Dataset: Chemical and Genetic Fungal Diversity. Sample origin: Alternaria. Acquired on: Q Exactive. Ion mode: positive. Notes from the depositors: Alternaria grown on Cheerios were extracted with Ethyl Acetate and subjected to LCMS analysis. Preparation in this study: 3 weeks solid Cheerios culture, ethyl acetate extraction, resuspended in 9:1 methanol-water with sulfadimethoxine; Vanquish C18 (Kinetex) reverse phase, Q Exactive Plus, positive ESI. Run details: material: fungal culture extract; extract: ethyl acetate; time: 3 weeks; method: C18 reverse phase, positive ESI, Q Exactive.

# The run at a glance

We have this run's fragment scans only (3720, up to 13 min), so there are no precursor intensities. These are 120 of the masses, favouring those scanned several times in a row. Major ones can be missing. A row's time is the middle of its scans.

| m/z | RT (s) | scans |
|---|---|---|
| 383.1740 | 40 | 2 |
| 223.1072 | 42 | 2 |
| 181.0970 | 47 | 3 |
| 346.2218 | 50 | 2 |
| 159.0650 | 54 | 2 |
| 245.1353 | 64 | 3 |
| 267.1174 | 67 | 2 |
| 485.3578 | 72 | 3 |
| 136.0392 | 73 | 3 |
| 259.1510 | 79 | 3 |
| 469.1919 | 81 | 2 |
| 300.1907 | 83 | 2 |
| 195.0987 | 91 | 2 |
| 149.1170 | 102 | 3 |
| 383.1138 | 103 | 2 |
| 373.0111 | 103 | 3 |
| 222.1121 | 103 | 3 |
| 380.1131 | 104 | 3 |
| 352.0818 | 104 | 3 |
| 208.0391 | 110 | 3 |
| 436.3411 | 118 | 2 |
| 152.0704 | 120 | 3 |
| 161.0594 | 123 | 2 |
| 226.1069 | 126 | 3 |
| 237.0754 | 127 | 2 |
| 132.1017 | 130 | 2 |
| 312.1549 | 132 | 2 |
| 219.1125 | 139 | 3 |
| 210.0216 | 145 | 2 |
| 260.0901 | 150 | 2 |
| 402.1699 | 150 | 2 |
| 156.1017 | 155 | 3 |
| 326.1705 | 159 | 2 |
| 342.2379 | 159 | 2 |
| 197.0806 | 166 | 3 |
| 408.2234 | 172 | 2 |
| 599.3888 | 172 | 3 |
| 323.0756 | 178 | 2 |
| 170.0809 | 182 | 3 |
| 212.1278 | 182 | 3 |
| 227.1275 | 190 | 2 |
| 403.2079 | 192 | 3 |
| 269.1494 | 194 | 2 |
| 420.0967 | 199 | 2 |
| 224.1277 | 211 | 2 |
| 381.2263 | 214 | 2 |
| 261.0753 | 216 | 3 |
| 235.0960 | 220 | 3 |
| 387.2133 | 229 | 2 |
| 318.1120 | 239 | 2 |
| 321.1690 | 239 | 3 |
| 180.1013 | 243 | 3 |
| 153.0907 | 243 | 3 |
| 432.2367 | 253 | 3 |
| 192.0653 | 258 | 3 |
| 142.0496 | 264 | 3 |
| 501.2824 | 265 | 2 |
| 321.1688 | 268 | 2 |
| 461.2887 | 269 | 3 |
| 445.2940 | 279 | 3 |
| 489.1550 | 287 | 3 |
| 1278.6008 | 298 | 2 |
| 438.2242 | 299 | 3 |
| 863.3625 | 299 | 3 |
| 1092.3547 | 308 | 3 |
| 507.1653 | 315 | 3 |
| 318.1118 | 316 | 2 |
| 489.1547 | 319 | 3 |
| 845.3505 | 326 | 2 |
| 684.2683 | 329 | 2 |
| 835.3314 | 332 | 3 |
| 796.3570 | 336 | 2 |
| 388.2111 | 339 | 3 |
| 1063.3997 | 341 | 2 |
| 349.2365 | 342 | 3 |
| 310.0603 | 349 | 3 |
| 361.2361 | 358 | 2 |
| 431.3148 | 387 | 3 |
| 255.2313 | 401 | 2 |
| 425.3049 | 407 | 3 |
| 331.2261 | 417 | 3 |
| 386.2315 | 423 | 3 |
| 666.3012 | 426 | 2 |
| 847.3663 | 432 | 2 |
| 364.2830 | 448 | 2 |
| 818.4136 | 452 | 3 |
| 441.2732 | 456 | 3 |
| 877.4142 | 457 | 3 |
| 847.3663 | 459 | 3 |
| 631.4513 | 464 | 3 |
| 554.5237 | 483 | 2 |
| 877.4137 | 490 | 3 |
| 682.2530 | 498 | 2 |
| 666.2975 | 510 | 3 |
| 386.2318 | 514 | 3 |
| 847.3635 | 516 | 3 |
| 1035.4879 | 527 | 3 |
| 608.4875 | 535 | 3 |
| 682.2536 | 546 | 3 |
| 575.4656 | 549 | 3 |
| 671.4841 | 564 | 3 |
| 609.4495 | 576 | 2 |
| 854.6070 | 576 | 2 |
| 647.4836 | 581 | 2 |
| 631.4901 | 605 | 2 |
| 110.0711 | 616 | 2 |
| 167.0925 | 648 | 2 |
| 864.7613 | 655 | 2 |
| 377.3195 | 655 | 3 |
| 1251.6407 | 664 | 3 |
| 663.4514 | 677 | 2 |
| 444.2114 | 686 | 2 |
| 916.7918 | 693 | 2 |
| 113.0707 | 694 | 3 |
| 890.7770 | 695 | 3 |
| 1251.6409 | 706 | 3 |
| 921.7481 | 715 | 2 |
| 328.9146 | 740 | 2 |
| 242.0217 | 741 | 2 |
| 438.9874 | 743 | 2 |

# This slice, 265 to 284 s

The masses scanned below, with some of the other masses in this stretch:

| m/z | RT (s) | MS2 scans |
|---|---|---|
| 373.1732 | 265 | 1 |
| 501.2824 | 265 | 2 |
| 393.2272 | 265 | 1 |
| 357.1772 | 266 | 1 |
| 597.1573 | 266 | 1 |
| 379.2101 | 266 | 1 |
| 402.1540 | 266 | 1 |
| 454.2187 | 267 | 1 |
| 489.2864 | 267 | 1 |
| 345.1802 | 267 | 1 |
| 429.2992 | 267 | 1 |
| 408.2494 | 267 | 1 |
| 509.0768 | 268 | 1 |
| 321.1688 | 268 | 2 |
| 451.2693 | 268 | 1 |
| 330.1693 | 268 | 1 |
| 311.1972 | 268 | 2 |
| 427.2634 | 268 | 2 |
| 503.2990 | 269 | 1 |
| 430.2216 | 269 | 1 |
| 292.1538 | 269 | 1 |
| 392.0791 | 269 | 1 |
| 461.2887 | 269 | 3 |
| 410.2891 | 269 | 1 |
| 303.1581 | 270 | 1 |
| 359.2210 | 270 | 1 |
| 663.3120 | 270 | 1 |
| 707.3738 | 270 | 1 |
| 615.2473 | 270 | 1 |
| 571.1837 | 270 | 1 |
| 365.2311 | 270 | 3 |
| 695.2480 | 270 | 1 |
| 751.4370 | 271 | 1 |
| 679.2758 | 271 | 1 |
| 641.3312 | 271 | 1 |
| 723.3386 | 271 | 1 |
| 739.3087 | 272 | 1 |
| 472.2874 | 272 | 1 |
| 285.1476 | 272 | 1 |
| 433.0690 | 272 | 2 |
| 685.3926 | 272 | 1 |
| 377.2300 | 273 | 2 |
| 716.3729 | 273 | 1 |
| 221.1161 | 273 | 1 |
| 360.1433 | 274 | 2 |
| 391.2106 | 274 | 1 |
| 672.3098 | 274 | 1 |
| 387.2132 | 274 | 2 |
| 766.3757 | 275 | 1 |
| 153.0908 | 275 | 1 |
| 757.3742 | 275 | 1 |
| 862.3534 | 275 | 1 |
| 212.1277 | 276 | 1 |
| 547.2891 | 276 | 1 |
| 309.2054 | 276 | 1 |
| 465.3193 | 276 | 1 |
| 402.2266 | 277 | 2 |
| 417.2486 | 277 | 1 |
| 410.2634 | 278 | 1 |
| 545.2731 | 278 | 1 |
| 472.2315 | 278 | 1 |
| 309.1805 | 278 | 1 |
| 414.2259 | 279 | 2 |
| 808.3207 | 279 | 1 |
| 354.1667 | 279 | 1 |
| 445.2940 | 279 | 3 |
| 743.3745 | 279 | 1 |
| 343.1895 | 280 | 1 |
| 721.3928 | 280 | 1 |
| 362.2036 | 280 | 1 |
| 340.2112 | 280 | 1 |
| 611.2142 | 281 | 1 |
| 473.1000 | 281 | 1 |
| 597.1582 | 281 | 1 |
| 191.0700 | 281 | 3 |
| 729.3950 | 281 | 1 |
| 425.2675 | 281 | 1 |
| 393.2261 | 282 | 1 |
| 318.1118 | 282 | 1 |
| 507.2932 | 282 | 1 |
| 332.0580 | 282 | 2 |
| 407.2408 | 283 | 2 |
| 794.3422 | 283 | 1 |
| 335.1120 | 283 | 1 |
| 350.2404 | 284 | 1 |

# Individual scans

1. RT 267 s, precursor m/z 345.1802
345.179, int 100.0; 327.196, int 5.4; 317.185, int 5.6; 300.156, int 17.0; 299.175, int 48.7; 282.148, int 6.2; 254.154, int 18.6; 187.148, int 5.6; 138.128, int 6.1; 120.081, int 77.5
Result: Ion C19H25N2O4+, likely [M+H]+ of C19H24N2O4; structure open. (p = 0.75). Class: Carboxylic acids and derivatives.
Annotated peaks:
345.179: precursor
317.185: C18H25N2O3+ (loss of CO)
299.175: C18H23N2O2+ (loss of CH2O2)
282.148: C18H20NO2+ (loss of CH5NO2)
254.154: C17H20NO+ (loss of C2H5NO3)
187.148: C14H19+
138.128: C9H16N+
120.081: C8H10N+

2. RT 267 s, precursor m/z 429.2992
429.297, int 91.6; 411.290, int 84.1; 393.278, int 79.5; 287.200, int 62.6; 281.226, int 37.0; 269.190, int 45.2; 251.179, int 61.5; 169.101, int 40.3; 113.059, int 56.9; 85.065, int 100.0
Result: Ion formula C27H41O4+; adduct and structure open. (p = 1.00).
Annotated peaks:
429.297: precursor
411.290: C27H39O3+ (loss of H2O)
393.278: C27H37O2+ (loss of 2 H2O)
287.200: C19H27O2+
281.226: C21H29+
269.190: C19H25O+
251.179: C19H23+
169.101: C13H13+
113.059: C6H9O2+
85.065: C5H9O+

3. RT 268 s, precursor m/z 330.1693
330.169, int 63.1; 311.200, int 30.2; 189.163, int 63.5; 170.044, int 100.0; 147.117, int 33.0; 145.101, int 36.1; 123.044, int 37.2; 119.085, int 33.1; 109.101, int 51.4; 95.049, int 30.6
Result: Ion formula C19H24NO4+; adduct and structure open. (p = 0.99).
Annotated peaks:
330.169: precursor
189.163: C14H21+
170.044: C7H8NO4+
147.117: C11H15+
145.101: C11H13+
123.044: C7H7O2+
119.085: C9H11+
109.101: C8H13+
95.049: C6H7O+

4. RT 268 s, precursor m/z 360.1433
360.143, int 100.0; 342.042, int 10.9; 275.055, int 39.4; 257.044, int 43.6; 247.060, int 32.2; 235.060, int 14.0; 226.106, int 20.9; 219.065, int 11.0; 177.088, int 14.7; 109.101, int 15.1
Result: Ion C19H22NO6+, likely [M+H]+ of C19H21NO6; structure open. (p = 0.89).
Annotated peaks:
360.143: precursor
275.055: C14H11O6+ (loss of C5H11N)
257.044: C14H9O5+
247.060: C13H11O5+
235.060: C12H11O5+
219.065: C12H11O4+
109.101: C8H13+

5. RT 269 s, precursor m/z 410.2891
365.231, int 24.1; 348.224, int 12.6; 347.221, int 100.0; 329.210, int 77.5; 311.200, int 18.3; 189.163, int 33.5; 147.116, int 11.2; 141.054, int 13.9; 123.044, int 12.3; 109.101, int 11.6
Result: Ion C23H40NO5+, likely [M+NH4]+ of C23H36O5; structure open. (p = 0.96). Class: Prenol lipids.
Annotated peaks:
365.231: C21H33O5+ (loss of C2H7N)
347.221: C21H31O4+
329.210: C21H29O3+
311.200: C21H27O2+
189.163: C14H21+
147.116: C11H15+
141.054: C7H9O3+
123.044: C7H7O2+
109.101: C8H13+

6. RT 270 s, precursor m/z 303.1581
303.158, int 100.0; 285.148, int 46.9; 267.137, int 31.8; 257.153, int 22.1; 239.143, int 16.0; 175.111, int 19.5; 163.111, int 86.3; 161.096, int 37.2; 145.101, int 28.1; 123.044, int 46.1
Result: Ion formula C18H23O4+; adduct and structure open. (p = 1.00).
Annotated peaks:
303.158: precursor
285.148: C18H21O3+ (loss of H2O)
267.137: C18H19O2+ (loss of 2 H2O)
257.153: C17H21O2+ (loss of CH2O2)
239.143: C17H19O+ (loss of CH2O2 + H2O)
175.111: C12H15O+
163.111: C11H15O+
161.096: C11H13O+
145.101: C11H13+
123.044: C7H7O2+

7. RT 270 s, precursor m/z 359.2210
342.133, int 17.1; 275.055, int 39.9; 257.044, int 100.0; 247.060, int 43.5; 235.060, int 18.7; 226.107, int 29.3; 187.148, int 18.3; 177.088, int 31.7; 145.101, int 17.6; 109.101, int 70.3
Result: Ion formula C22H31O4+; adduct and structure open. Some main peaks are unassigned, so the spectrum may be mixed.

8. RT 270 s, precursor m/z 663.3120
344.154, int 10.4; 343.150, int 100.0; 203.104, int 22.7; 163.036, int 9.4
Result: Ion formula C36H48NaO10+; adduct and structure open. (p = 0.92).
Annotated peaks:
343.150: C18H24NaO5+
203.104: C11H16NaO2+
163.036: C7H8NaO3+

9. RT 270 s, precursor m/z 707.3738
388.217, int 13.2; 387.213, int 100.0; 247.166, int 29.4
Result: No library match. Tentative formulas, best first: C39H56NaO10+, score 0.17.

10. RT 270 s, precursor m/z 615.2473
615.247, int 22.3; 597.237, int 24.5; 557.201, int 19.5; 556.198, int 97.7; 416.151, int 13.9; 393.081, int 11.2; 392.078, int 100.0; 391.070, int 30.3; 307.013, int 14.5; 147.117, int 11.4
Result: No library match. Tentative formulas, best first: C38H35N2O6+, score 0.31; C30H39N4O8S+, score 0.21. Precursor loses H2O to 597.237. By mass alone: 147.117 C11H15+.

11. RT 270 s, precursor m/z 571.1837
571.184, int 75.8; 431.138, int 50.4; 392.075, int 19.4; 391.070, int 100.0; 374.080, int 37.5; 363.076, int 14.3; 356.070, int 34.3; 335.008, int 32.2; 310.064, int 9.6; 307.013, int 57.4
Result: Formula only (level 4): C25H24F2N8O6, [M+H]+.

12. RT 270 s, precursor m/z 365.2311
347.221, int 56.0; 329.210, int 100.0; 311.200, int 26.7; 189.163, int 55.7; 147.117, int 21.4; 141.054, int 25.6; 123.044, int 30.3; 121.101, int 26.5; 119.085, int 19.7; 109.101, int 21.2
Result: Ion formula C21H33O5+; adduct and structure open. (p = 1.00).
Annotated peaks:
347.221: C21H31O4+ (loss of H2O)
329.210: C21H29O3+ (loss of 2 H2O)
311.200: C21H27O2+ (loss of 3 H2O)
189.163: C14H21+
147.117: C11H15+
141.054: C7H9O3+
123.044: C7H7O2+
121.101: C9H13+
119.085: C9H11+
109.101: C8H13+

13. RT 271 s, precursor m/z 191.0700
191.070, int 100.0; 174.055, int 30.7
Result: Tentative composition C11H11O3+. A better scan would help confirm this.

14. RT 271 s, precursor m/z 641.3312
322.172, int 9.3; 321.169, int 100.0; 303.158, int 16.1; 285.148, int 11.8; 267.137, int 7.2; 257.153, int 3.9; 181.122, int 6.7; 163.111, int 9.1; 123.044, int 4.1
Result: Ion formula C36H49O10+; adduct and structure open. (p = 0.93).
Annotated peaks:
321.169: C18H25O5+
303.158: C18H23O4+
285.148: C18H21O3+
267.137: C18H19O2+
181.122: C11H17O2+
163.111: C11H15O+
123.044: C7H7O2+

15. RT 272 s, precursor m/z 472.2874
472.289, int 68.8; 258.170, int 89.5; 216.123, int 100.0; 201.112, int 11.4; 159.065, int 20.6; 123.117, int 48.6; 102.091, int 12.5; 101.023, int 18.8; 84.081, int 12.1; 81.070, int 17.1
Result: Tentative composition C24H42NO8+. A better scan would help confirm this. (p = 0.69).
Annotated peaks:
472.289: precursor
258.170: C13H24NO4+
216.123: C10H18NO4+
201.112: C10H17O4+
159.065: C7H11O4+
123.117: C9H15+
102.091: C5H12NO+
101.023: C4H5O3+
84.081: C5H10N+
81.070: C6H9+

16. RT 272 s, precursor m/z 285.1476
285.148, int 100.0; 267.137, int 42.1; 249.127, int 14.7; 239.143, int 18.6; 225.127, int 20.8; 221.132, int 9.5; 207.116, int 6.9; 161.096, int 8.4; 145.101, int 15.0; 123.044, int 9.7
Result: Formula only (level 4): ion C18H21O3+; adduct uncertain.
Annotated peaks:
285.148: precursor
267.137: C18H19O2+ (loss of H2O)
249.127: C18H17O+ (loss of 2 H2O)
239.143: C17H19O+ (loss of CH2O2)
225.127: C16H17O+ (loss of C2H4O2)
221.132: C17H17+ (loss of CH2O2 + H2O)
207.116: C16H15+ (loss of C2H6O3)
161.096: C11H13O+
145.101: C11H13+
123.044: C7H7O2+

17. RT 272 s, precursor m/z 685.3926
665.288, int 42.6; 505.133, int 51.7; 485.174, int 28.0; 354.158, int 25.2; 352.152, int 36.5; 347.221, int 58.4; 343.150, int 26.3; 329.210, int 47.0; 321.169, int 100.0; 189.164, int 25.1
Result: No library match. No confident formula.

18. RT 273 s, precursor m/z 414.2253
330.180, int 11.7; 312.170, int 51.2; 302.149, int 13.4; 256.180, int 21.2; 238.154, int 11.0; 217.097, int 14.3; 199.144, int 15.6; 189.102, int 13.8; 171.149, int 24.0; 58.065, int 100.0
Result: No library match. No confident formula. By mass alone: 171.149 C9H19N2O+, 58.065 C3H8N+.

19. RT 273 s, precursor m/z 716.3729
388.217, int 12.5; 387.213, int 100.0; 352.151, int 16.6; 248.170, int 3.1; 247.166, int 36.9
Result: Best formula C39H47F2N7O4 as [M+H]+; not identified further.

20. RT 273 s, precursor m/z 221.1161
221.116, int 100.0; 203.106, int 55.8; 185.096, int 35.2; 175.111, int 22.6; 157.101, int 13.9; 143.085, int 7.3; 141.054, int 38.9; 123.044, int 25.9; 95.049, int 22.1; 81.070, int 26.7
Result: Ion formula C13H17O3+; adduct and structure open. (p = 1.00).
Annotated peaks:
221.116: precursor
203.106: C13H15O2+ (loss of H2O)
185.096: C13H13O+ (loss of 2 H2O)
175.111: C12H15O+ (loss of CH2O2)
157.101: C12H13+ (loss of CH2O2 + H2O)
143.085: C11H11+ (loss of C2H6O3)
141.054: C7H9O3+ (loss of C6H8)
123.044: C7H7O2+ (loss of C6H10O)
95.049: C6H7O+
81.070: C6H9+

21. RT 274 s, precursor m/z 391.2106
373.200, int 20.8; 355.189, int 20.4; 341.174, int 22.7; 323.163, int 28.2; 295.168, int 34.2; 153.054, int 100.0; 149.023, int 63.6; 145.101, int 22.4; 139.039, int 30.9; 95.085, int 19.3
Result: Ion formula C22H31O6+; adduct and structure open. (p = 1.00). Class: Prenol lipids.
Annotated peaks:
373.200: C22H29O5+ (loss of H2O)
355.189: C22H27O4+ (loss of 2 H2O)
341.174: C21H25O4+
323.163: C21H23O3+
295.168: C20H23O2+
153.054: C8H9O3+
149.023: C8H5O3+
145.101: C11H13+
139.039: C7H7O3+
95.085: C7H11+

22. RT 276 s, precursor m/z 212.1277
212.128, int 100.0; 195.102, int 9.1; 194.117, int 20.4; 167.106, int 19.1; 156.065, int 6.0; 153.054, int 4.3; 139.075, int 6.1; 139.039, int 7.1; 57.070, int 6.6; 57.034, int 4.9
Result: Ion C11H18NO3+, likely [M+H]+ of C11H17NO3; structure open. (p = 0.86).
Annotated peaks:
212.128: precursor
195.102: C11H15O3+ (loss of NH3)
194.117: C11H16NO2+ (loss of H2O)
167.106: C10H15O2+ (loss of CH3NO)
156.065: C7H10NO3+ (loss of C4H8)
153.054: C8H9O3+ (loss of C3H9N)
139.075: C8H11O2+ (loss of C3H7NO)
139.039: C7H7O3+ (loss of C4H11N)
57.070: C4H9+
57.034: C3H5O+

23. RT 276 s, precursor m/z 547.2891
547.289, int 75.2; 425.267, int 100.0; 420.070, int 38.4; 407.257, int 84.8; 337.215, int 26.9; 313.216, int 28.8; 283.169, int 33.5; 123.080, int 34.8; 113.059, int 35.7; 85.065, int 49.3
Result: Ion C30H43O9+; neutral C30H42O9, RDBE 10; structure open.
Annotated peaks:
547.289: precursor
425.267: C27H37O4+
407.257: C27H35O3+
337.215: C23H29O2+
313.216: C21H29O2+
283.169: C19H23O2+
123.080: C8H11O+
113.059: C6H9O2+
85.065: C5H9O+

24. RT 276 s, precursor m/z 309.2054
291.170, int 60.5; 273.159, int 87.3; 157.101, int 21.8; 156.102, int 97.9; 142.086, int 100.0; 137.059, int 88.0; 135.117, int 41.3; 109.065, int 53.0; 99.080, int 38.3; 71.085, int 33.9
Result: Tentative composition C18H29O4+.

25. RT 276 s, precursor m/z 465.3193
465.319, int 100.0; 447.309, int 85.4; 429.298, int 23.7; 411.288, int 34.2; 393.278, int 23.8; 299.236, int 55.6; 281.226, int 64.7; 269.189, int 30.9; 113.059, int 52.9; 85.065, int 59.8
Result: Ion formula C27H45O6+; adduct and structure open. (p = 0.99).
Annotated peaks:
465.319: precursor
447.309: C27H43O5+ (loss of H2O)
429.298: C27H41O4+ (loss of 2 H2O)
411.288: C27H39O3+ (loss of 3 H2O)
393.278: C27H37O2+
299.236: C21H31O+
113.059: C6H9O2+
85.065: C5H9O+

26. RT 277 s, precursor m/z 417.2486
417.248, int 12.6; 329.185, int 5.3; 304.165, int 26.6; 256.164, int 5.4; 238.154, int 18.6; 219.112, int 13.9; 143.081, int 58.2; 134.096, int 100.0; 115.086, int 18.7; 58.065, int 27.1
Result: Ion C22H33N4O4+, likely [M+H]+ of C22H32N4O4; structure open. (p = 1.00). Class: Carboxylic acids and derivatives.
Possible structures for C22H32N4O4 [M+H]+ (probability):
CC(C)CC1N=C(O)C(C)N(C)C(=O)CN=C(O)C(Cc2ccccc2)N(C)C1=O, p=0.14
CC(C)CC1NC(=O)C(Cc2ccccc2)N(C)C(=O)CNC(=O)C(C)N(C)C1=O (in silico), p=0.03
something else, p=0.83
Annotated peaks:
417.248: precursor
329.185: C19H25N2O3+ (loss of C3H8N2O)
304.165: C16H22N3O3+
256.164: C12H22N3O3+
238.154: C12H20N3O2+
219.112: C12H15N2O2+
143.081: C6H11N2O2+
134.096: C9H12N+
115.086: C5H11N2O+
58.065: C3H8N+

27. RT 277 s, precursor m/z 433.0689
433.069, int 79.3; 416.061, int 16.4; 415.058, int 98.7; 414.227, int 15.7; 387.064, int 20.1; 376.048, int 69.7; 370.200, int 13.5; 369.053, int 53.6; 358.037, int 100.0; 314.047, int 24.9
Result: Tentative composition C19H17N2O8S+. A better scan would help confirm this. (p = 0.73).
Annotated peaks:
433.069: precursor
415.058: C19H15N2O7S+ (loss of H2O)
387.064: C18H15N2O6S+ (loss of CH2O2)
376.048: C17H14NO7S+ (loss of C2H3NO)
369.053: C18H13N2O5S+ (loss of CH2O2 + H2O)
358.037: C17H12NO6S+ (loss of C2H5NO2)
314.047: C16H12NO4S+

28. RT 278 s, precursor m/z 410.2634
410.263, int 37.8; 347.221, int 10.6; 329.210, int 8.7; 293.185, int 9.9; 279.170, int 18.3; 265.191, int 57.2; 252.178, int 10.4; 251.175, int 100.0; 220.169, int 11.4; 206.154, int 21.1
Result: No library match. Tentative formulas, best first: C21H36N3O5+, score 0.33.

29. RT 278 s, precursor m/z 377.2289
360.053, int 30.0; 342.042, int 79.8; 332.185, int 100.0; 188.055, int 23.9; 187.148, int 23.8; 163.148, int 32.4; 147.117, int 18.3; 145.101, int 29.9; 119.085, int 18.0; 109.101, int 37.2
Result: Tentative composition C20H34NaO5+. Another ion of the same compound would help confirm this.

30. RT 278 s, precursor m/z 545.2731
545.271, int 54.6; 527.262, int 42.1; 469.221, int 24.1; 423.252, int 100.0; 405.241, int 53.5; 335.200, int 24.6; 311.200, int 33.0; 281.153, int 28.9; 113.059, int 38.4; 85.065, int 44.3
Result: Ion formula C30H41O9+; adduct and structure open. (p = 0.95).
Annotated peaks:
545.271: precursor
527.262: C30H39O8+ (loss of H2O)
469.221: C27H33O7+ (loss of C3H8O2)
423.252: C27H35O4+
405.241: C27H33O3+
335.200: C23H27O2+
311.200: C21H27O2+
281.153: C19H21O2+
113.059: C6H9O2+
85.065: C5H9O+

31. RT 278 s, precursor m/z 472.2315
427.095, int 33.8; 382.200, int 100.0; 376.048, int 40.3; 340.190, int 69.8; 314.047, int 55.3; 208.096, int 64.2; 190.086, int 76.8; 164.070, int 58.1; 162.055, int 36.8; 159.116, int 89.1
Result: Tentative composition C26H34NO7+. (p = 0.56).
Annotated peaks:
382.200: C23H28NO4+ (loss of C3H6O3)
340.190: C21H26NO3+
208.096: C11H14NO3+
190.086: C11H12NO2+
164.070: C9H10NO2+
162.055: C9H8NO2+
159.116: C12H15+

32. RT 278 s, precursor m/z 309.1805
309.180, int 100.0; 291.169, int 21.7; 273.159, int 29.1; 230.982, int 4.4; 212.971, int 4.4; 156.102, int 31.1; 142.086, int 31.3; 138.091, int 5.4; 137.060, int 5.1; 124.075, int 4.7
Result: Tentative composition C16H25N2O4+. (p = 0.59).
Annotated peaks:
309.180: precursor
291.169: C16H23N2O3+ (loss of H2O)
273.159: C16H21N2O2+ (loss of 2 H2O)
156.102: C8H14NO2+
142.086: C7H12NO2+
138.091: C8H12NO+
137.060: C8H9O2+
124.075: C7H10NO+

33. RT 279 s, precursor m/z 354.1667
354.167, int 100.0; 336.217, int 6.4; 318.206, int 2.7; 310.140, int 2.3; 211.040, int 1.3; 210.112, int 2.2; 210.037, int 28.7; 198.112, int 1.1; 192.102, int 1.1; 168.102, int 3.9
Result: Tentative composition C19H25NNaO4+. Another ion of the same compound would help confirm this.

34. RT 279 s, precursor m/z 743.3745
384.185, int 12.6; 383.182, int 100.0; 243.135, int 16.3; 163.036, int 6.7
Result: Tentative composition C42H56NaO10+. (p = 0.87). Class: Naphthopyrans.
Annotated peaks:
383.182: C21H28NaO5+
243.135: C14H20NaO2+
163.036: C7H8NaO3+

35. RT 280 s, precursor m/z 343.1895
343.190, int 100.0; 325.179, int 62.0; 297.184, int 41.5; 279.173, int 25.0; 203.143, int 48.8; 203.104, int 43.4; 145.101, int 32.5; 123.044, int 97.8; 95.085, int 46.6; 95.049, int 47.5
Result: Ion formula C21H27O4+; adduct and structure open. (p = 1.00). Class: Prenol lipids.
Annotated peaks:
343.190: precursor
325.179: C21H25O3+ (loss of H2O)
297.184: C20H25O2+ (loss of CH2O2)
279.173: C20H23O+ (loss of CH2O2 + H2O)
203.143: C14H19O+
145.101: C11H13+
123.044: C7H7O2+
95.085: C7H11+
95.049: C6H7O+

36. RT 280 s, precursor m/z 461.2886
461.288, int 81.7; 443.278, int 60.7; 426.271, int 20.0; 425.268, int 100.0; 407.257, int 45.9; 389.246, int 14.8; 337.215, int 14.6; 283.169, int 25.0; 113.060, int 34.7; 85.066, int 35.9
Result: Ion formula C27H41O6+; adduct and structure open. (p = 1.00).
Annotated peaks:
461.288: precursor
443.278: C27H39O5+ (loss of H2O)
425.268: C27H37O4+ (loss of 2 H2O)
407.257: C27H35O3+ (loss of 3 H2O)
389.246: C27H33O2+
283.169: C19H23O2+
113.060: C6H9O2+
85.066: C5H9O+

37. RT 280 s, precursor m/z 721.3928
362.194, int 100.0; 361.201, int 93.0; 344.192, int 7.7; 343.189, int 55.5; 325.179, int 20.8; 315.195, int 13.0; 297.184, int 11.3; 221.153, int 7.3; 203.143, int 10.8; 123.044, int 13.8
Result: Ion formula C42H57O10+; adduct and structure open. (p = 0.99). Class: Prenol lipids.
Annotated peaks:
361.201: C21H29O5+
343.189: C21H27O4+
325.179: C21H25O3+
315.195: C20H27O3+
297.184: C20H25O2+
221.153: C14H21O2+
203.143: C14H19O+
123.044: C7H7O2+

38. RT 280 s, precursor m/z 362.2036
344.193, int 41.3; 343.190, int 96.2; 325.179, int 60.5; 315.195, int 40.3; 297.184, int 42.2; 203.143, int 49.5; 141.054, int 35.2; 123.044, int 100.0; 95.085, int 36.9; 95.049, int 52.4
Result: Ion formula C21H29O5+; adduct and structure open. The selected precursor is its M+1 isotope peak. (p = 0.90)

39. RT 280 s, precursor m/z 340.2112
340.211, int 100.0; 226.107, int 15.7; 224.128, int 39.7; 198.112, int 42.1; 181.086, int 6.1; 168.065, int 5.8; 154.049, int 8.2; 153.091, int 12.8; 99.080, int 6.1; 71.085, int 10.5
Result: Ion C18H30NO5+, likely [M+H]+ of C18H29NO5; structure open. (p = 0.87).
Annotated peaks:
340.211: precursor
226.107: C11H16NO4+
224.128: C12H18NO3+
198.112: C10H16NO3+
181.086: C10H13O3+
168.065: C8H10NO3+
154.049: C7H8NO3+
153.091: C9H13O2+
99.080: C6H11O+
71.085: C5H11+

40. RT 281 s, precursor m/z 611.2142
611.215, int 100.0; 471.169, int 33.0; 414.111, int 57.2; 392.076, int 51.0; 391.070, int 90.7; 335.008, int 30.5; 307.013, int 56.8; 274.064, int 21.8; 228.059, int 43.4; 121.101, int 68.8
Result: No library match. No confident formula. By mass alone: 121.101 C9H13+.

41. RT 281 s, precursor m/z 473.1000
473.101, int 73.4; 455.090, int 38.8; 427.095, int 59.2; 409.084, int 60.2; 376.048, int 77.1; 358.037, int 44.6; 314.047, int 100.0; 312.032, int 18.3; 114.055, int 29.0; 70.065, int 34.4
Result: Ion C22H21N2O8S+, likely [M+H]+ of C22H20N2O8S; structure open. (p = 0.80).
Annotated peaks:
473.101: precursor
455.090: C22H19N2O7S+ (loss of H2O)
427.095: C21H19N2O6S+ (loss of CH2O2)
409.084: C21H17N2O5S+ (loss of CH2O2 + H2O)
376.048: C17H14NO7S+ (loss of C5H7NO)
358.037: C17H12NO6S+
314.047: C16H12NO4S+
312.032: C16H10NO4S+
114.055: C5H8NO2+
70.065: C4H8N+

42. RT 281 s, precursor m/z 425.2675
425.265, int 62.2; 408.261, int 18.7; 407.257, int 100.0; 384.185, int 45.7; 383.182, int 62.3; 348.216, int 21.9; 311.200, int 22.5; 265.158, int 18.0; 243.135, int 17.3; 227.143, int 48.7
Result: Ion formula C27H37O4+; adduct and structure open. (p = 0.93).
Annotated peaks:
425.265: precursor
407.257: C27H35O3+ (loss of H2O)
311.200: C21H27O2+
265.158: C19H21O+
227.143: C16H19O+

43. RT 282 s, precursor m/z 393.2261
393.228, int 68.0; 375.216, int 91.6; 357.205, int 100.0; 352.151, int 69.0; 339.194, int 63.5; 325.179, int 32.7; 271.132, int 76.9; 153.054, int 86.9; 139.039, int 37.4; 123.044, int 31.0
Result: Ion formula C22H33O6+; adduct and structure open. (p = 1.00). Class: Prenol lipids.
Annotated peaks:
393.228: precursor
375.216: C22H31O5+ (loss of H2O)
357.205: C22H29O4+ (loss of 2 H2O)
339.194: C22H27O3+ (loss of 3 H2O)
325.179: C21H25O3+
153.054: C8H9O3+
139.039: C7H7O3+
123.044: C7H7O2+

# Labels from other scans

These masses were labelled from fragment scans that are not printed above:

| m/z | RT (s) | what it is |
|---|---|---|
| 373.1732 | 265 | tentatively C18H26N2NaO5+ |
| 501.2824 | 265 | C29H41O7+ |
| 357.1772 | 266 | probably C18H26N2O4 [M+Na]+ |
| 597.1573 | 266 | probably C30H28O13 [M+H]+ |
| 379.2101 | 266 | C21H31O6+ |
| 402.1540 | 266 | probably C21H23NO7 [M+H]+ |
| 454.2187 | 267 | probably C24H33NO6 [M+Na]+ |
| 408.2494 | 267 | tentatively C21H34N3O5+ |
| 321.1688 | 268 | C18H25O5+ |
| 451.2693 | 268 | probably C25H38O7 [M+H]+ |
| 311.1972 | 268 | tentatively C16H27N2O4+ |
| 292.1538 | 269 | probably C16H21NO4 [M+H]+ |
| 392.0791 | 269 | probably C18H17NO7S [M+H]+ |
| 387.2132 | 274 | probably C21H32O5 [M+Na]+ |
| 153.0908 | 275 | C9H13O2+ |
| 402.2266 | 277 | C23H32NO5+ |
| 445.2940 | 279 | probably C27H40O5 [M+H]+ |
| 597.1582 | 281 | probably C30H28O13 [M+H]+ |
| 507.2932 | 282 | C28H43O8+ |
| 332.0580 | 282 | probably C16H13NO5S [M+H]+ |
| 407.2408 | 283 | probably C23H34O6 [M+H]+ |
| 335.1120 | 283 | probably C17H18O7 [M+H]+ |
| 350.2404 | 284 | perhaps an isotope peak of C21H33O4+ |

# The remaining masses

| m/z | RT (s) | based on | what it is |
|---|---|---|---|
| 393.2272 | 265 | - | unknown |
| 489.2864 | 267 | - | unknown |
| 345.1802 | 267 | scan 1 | probably C19H24N2O4 [M+H]+ |
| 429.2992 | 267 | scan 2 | C27H41O4+ |
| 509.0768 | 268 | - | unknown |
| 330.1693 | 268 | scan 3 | C19H24NO4+ |
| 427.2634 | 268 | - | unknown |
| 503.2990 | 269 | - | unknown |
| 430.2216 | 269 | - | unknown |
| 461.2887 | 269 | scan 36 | C27H41O6+ |
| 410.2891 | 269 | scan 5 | probably C23H36O5 [M+NH4]+ |
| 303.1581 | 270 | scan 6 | C18H23O4+ |
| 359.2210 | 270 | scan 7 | probably C22H31O4+ (the spectrum may be mixed) |
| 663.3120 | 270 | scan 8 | C36H48NaO10+ |
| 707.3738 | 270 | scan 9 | unknown |
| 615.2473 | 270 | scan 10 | unknown |
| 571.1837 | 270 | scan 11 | probably C25H24F2N8O6 [M+H]+ |
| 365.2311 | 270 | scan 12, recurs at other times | C21H33O5+ (perhaps background, or a peak's tail) |
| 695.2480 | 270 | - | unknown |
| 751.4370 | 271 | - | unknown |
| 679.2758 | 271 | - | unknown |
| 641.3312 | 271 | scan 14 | C36H49O10+ |
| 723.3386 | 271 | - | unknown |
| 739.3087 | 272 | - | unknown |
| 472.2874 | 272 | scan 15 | tentatively C24H42NO8+ |
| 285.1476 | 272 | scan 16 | C18H21O3+ |
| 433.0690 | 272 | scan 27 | tentatively C19H17N2O8S+ |
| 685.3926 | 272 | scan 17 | unknown |
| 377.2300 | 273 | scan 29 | tentatively C20H34NaO5+ |
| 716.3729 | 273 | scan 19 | probably C39H47F2N7O4 [M+H]+ |
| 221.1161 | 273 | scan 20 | C13H17O3+ |
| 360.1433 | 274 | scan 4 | probably C19H21NO6 [M+H]+ |
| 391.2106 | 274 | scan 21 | C22H31O6+ |
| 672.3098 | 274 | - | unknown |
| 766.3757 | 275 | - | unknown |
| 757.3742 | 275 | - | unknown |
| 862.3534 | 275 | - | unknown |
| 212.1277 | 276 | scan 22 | probably C11H17NO3 [M+H]+ |
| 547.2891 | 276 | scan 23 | C30H43O9+ |
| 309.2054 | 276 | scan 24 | tentatively C18H29O4+ |
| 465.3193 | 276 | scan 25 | C27H45O6+ |
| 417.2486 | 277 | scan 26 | probably C22H32N4O4 [M+H]+ |
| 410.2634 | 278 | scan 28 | unknown |
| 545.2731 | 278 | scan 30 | C30H41O9+ |
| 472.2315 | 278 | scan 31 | tentatively C26H34NO7+ |
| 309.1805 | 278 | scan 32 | tentatively C16H25N2O4+ |
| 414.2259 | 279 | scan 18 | unknown |
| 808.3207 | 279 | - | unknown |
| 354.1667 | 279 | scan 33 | tentatively C19H25NNaO4+ |
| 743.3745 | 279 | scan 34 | tentatively C42H56NaO10+ |
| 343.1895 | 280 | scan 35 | C21H27O4+ |
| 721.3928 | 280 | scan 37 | C42H57O10+ |
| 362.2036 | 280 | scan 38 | perhaps an isotope peak of C21H29O5+ |
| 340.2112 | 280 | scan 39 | probably C18H29NO5 [M+H]+ |
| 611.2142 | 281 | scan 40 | unknown |
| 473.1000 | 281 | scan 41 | probably C22H20N2O8S [M+H]+ |
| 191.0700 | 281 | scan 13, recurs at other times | tentatively C11H11O3+ (perhaps background, or a peak's tail) |
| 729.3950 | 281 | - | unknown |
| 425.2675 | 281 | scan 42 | C27H37O4+ |
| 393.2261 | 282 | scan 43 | C22H33O6+ |
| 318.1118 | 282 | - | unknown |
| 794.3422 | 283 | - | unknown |